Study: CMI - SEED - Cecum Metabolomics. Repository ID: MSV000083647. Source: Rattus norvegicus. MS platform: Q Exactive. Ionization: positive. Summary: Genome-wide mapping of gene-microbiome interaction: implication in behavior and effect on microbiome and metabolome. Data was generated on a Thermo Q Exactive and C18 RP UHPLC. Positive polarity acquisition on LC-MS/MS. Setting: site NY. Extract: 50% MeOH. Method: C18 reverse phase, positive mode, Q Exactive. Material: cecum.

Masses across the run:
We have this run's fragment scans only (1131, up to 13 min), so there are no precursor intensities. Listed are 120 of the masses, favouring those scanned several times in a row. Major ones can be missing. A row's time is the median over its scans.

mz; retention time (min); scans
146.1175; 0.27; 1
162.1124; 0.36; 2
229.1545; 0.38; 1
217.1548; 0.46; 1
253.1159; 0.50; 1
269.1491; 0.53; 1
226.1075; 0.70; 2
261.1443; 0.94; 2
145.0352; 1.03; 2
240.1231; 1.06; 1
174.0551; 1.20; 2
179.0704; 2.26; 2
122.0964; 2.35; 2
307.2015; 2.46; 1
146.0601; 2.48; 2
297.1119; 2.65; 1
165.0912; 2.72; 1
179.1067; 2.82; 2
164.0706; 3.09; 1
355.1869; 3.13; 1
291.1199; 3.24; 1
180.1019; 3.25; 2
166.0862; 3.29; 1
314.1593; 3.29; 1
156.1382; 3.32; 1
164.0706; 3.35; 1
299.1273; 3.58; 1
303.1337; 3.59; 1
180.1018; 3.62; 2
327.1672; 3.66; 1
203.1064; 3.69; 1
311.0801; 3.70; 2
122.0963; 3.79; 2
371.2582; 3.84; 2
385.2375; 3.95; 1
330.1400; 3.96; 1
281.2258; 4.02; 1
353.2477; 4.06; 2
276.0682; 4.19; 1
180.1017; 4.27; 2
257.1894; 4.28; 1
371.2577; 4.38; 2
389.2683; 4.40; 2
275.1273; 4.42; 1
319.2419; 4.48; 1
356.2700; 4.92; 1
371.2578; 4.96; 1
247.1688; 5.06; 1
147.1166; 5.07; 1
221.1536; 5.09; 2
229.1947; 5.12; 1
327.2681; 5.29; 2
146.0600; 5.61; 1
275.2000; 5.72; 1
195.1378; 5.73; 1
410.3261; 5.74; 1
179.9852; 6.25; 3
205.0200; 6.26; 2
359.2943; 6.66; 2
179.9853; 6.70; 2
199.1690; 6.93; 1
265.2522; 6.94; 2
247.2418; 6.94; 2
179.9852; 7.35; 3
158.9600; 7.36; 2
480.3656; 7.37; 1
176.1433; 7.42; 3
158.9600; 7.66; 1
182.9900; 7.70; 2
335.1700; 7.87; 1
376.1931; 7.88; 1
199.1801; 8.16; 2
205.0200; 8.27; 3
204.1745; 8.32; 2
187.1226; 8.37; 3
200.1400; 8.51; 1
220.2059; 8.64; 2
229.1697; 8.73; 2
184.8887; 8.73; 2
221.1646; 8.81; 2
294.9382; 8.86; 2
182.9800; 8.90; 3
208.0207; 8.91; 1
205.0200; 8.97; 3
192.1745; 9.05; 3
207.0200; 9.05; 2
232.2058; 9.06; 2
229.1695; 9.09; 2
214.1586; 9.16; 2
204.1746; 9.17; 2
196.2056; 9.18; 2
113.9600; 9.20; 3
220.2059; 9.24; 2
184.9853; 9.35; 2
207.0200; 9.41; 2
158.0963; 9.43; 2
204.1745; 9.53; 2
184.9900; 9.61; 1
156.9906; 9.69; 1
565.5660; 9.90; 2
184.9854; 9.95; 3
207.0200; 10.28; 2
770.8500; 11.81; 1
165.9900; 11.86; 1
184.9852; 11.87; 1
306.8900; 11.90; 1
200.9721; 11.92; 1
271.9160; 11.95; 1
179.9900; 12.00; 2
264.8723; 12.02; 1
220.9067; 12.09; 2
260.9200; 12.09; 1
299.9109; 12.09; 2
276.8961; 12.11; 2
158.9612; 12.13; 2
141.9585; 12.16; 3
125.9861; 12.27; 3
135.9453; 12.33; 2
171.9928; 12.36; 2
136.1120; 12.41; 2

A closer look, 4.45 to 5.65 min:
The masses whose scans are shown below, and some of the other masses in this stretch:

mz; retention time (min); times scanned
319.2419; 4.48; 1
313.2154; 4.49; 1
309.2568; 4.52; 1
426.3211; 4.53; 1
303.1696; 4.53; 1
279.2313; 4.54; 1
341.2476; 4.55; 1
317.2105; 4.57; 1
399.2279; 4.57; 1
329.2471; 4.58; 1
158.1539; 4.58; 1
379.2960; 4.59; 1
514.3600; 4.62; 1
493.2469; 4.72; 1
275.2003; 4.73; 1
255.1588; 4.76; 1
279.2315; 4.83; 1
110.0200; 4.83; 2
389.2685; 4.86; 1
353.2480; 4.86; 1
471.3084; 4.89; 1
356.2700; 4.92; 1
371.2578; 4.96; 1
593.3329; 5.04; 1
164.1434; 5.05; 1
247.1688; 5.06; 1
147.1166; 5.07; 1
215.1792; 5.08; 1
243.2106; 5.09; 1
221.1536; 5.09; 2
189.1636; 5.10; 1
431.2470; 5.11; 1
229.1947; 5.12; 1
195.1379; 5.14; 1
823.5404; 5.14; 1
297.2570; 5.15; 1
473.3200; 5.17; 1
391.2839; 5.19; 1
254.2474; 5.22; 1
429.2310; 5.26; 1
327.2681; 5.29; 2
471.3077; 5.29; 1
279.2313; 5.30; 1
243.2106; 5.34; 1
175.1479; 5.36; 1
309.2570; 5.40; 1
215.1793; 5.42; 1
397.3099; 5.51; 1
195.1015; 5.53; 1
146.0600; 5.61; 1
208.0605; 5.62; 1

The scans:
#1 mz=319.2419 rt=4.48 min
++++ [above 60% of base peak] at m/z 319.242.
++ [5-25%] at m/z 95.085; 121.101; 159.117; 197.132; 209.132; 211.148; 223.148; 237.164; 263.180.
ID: The ion is C24H31+. Another ion of the same compound would help confirm this.
Peak assignments: 95.085 C7H11+ | 121.101 C9H13+ | 159.117 C12H15+ | 197.132 C15H17+ | 209.132 C16H17+ | 211.148 C16H19+ | 223.148 C17H19+ loss of C7H12 | 237.164 C18H21+ loss of C6H10 | 263.180 C20H23+ loss of C4H8 | 319.242 C24H31+ precursor

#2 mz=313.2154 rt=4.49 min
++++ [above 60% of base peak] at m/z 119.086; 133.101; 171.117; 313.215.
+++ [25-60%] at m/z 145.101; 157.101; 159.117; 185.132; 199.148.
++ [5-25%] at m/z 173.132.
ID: Ion formula probably C21H29O2+.
Peak assignments: 119.086 C9H11+ | 133.101 C10H13+ | 145.101 C11H13+ | 157.101 C12H13+ | 159.117 C12H15+ | 171.117 C13H15+ | 173.132 C13H17+ | 185.132 C14H17+ | 199.148 C15H19+ | 313.215 C21H29O2+ precursor

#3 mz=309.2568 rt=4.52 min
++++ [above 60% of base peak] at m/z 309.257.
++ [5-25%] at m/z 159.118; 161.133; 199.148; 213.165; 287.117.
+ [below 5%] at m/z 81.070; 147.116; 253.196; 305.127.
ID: Ion formula probably C23H33+. May be an in-source fragment.
Peak assignments: 81.070 C6H9+ | 147.116 C11H15+ | 159.118 C12H15+ | 161.133 C12H17+ | 199.148 C15H19+ | 253.196 C19H25+ loss of C4H8 | 309.257 C23H33+ precursor

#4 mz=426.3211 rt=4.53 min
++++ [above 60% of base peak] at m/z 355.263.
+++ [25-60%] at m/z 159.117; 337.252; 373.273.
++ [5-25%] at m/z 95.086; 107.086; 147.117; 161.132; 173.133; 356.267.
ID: Likely Muricholic acid, CC(CCC(=O)O)C1CCC2C3C(O)C(O)C4CC(O)CCC4(C)C3CCC12C (C24H40O5, [M+NH4]+).
Peak assignments: 95.086 C7H11+ | 107.086 C8H11+ | 147.117 C11H15+ | 159.117 C12H15+ | 161.132 C12H17+ | 173.133 C13H17+ | 337.252 C24H33O+ | 355.263 C24H35O2+ | 373.273 C24H37O3+ loss of 2 H2O + NH3
Chance of each structure for C24H40O5 [M+NH4]+: Muricholic acid, CC(CCC(=O)O)C1CCC2C3C(O)C(O)C4CC(O)CCC4(C)C3CCC12C (73%) | CC(CCC(=O)O)C1CCC2C3C(O)CC4CC(O)CCC4(C)C3C(O)CC12C (5%) | not listed (22%)

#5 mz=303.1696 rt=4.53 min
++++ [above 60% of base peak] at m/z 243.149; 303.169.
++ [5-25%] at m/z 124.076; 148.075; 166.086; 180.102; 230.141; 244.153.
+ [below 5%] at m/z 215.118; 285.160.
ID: [M+H]+ of C17H22N2O3; a weak lead is CCC1=C(C)C(=O)NC1=Cc1[nH]c(C)c(CCC(=O)O)c1C or something close to it.
Peak assignments: 124.076 C7H10NO+ | 148.075 C9H10NO+ | 166.086 C9H12NO2+ | 180.102 C10H14NO2+ | 243.149 C15H19N2O+ loss of C2H4O2 | 303.169 C17H23N2O3+ precursor
Chance of each structure for C17H22N2O3 [M+H]+: CCC1=C(C)C(=O)NC1=Cc1[nH]c(C)c(CCC(=O)O)c1C (29%) | CCC1=C(CC)C(=Cc2[nH]cc(CCC(=O)O)c2C)NC1=O (5%) | CCC1=C(C)C(=O)NC1=Cc1cc(C)c(CCCC(=O)O)[nH]1 (4%) | not listed (62%)

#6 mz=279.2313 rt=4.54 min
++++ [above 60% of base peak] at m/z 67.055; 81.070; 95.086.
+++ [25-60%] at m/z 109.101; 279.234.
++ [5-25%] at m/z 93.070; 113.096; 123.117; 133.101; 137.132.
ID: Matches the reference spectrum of FA 18:3: C18H30O2, ion [M+H]+. The chain is known only by its carbons and double bonds.
Peak assignments: 67.055 C5H7+ | 81.070 C6H9+ | 93.070 C7H9+ | 95.086 C7H11+ | 109.101 C8H13+ | 123.117 C9H15+ | 133.101 C10H13+ | 137.132 C10H17+ | 279.234 C18H31O2+ precursor

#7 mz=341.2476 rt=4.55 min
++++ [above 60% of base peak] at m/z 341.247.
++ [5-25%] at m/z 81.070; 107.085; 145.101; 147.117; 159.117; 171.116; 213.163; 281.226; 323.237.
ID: Ion formula probably C23H33O2+.
Peak assignments: 81.070 C6H9+ | 107.085 C8H11+ | 145.101 C11H13+ | 147.117 C11H15+ | 159.117 C12H15+ | 171.116 C13H15+ | 213.163 C16H21+ | 281.226 C21H29+ loss of C2H4O2 | 323.237 C23H31O+ loss of H2O | 341.247 C23H33O2+ precursor

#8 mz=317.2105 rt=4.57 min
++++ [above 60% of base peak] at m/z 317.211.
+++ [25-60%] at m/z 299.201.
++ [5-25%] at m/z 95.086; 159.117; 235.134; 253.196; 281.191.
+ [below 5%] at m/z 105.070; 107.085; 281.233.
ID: The ion is C20H29O3+.
Peak assignments: 95.086 C7H11+ | 105.070 C8H9+ | 107.085 C8H11+ | 159.117 C12H15+ | 281.191 C20H25O+ loss of 2 H2O | 299.201 C20H27O2+ loss of H2O | 317.211 C20H29O3+ precursor

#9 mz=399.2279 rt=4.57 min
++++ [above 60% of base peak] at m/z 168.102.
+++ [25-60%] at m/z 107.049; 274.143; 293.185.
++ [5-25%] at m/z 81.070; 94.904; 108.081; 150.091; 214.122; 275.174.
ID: Likely formula C23H30N2O4 ([M+H]+, ion C23H31N2O4+).
Peak assignments: 81.070 C6H9+ | 107.049 C7H7O+ | 108.081 C7H10N+ | 150.091 C9H12NO+ | 168.102 C9H14NO2+ | 214.122 C14H16NO+ | 274.143 C16H20NO3+ | 275.174 C16H23N2O2+ | 293.185 C16H25N2O3+

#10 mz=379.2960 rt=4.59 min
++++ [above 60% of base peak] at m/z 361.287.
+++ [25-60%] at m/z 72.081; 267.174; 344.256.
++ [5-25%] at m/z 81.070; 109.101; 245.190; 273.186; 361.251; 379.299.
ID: Ion formula probably C22H39N2O3+. A better scan would help confirm this.

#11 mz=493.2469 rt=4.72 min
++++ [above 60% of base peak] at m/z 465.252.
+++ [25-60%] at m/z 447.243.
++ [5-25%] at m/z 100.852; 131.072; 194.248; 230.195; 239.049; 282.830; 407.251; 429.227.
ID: Neutral losses: CO to 465.252, CH2O2 to 447.243. Tentative formulas, best first: C24H37N4O5S+, score 0.16.

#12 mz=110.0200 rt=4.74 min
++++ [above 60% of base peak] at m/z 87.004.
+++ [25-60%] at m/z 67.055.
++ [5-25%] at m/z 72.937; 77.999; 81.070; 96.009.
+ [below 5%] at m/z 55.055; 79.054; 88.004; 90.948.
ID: No confident match or formula.

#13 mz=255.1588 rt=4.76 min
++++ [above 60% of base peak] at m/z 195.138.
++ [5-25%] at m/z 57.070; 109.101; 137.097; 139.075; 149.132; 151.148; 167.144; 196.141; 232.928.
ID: Likely formula C14H22O4 ([M+H]+, ion C14H23O4+).
Peak assignments: 57.070 C4H9+ | 109.101 C8H13+ | 137.097 C9H13O+ | 139.075 C8H11O2+ | 149.132 C11H17+ | 151.148 C11H19+ | 167.144 C11H19O+ loss of C3H4O3 | 195.138 C12H19O2+ loss of C2H4O2

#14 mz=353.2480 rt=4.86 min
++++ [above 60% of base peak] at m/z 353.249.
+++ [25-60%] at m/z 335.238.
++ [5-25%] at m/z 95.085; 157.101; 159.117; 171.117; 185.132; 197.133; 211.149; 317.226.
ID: The ion is C24H33O2+. May be an in-source fragment.
Peak assignments: 95.085 C7H11+ | 157.101 C12H13+ | 159.117 C12H15+ | 171.117 C13H15+ | 185.132 C14H17+ | 197.133 C15H17+ | 211.149 C16H19+ | 317.226 C24H29+ loss of 2 H2O | 353.249 C24H33O2+ precursor

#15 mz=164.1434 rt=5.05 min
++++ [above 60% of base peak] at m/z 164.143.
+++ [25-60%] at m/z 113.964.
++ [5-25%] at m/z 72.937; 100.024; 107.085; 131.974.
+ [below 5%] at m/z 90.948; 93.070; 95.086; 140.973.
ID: Reads as inorganic or metal-containing ion. A better scan would help confirm this.

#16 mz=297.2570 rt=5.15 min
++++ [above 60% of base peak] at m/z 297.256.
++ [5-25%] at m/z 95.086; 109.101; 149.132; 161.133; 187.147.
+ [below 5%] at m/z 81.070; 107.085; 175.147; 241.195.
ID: Ion formula probably C22H33+.
Peak assignments: 81.070 C6H9+ | 95.086 C7H11+ | 107.085 C8H11+ | 109.101 C8H13+ | 149.132 C11H17+ | 161.133 C12H17+ | 175.147 C13H19+ | 187.147 C14H19+ | 241.195 C18H25+ loss of C4H8 | 297.256 C22H33+ precursor

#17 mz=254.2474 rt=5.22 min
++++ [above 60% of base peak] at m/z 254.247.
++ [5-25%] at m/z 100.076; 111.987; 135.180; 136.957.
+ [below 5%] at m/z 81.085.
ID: Ion formula probably C16H32NO+.

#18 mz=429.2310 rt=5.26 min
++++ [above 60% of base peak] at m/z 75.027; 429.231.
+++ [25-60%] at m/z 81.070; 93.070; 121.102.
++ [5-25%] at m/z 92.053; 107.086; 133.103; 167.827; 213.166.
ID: Low-mass fragments fit 107.086 C8H11+, 93.070 C7H9+.

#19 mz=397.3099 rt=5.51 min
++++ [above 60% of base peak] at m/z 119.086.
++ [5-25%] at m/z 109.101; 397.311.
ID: The ion is C27H41O2+. A better scan would help confirm this.
Peak assignments: 109.101 C8H13+ | 119.086 C9H11+ | 397.311 C27H41O2+ precursor
Chance of each structure: CC(CCCC(C)C1CCC2C3=CC=C4CC(O)CCC4(C)C3CCC21C)C(=O)O as [M+H-H2O]+ (13%) | 3beta,7alpha-Dihydroxy-5-cholestenoate, CC(CCCC(C)C1CCC2C3C(O)C=C4CC(O)CCC4(C)C3CCC12C)C(=O)O as [M+H-2H2O]+ (8%) | not listed (79%)

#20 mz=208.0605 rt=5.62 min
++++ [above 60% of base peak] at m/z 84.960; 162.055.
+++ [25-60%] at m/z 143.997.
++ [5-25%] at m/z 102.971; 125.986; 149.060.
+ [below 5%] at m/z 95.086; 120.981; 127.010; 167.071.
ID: Reads as calcium adduct ion (CaC4H14N3O4+).

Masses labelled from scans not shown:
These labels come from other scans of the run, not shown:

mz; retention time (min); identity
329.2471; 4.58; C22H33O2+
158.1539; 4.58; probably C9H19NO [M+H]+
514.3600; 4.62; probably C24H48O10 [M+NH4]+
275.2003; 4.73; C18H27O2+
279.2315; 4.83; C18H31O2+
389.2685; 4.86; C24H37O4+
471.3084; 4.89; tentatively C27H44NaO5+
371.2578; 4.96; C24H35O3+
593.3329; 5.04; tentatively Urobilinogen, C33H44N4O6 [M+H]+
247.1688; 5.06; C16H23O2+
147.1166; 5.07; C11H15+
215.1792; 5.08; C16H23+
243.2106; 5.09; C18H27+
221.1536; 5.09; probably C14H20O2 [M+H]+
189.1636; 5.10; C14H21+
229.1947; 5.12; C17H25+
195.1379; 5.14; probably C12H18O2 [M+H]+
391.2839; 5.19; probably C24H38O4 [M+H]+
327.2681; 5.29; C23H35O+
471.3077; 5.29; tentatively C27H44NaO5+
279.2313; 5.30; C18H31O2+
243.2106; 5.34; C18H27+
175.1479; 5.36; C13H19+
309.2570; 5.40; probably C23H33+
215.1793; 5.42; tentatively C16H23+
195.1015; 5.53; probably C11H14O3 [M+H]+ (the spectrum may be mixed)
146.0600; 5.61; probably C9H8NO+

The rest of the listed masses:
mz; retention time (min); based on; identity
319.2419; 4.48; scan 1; probably C24H31+
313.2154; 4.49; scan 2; tentatively C21H29O2+
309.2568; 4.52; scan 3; tentatively C23H33+
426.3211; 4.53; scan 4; likely Muricholic acid, C24H40O5 [M+NH4]+
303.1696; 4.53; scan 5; tentatively CCC1=C(C)C(=O)NC1=Cc1[nH]c(C)c(CCC(=O)O)c1C or an isomer, C17H22N2O3 [M+H]+
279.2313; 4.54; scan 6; putatively FA 18:3, C18H30O2 [M+H]+
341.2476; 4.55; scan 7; tentatively C23H33O2+
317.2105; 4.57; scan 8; C20H29O3+
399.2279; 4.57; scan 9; probably C23H30N2O4 [M+H]+
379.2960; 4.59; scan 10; tentatively C22H39N2O3+
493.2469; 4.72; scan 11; not assigned
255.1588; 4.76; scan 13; probably C14H22O4 [M+H]+
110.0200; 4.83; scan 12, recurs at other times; not assigned (perhaps background, or a peak's tail)
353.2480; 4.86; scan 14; C24H33O2+
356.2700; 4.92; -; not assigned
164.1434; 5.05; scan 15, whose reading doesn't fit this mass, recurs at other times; not assigned (perhaps background, or a peak's tail)
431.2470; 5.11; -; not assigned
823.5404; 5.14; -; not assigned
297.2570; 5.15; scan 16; tentatively C22H33+
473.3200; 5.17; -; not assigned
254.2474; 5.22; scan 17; tentatively C16H32NO+
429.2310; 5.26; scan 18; not assigned
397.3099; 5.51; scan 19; probably C27H41O2+
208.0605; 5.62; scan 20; probably a calcium adduct ion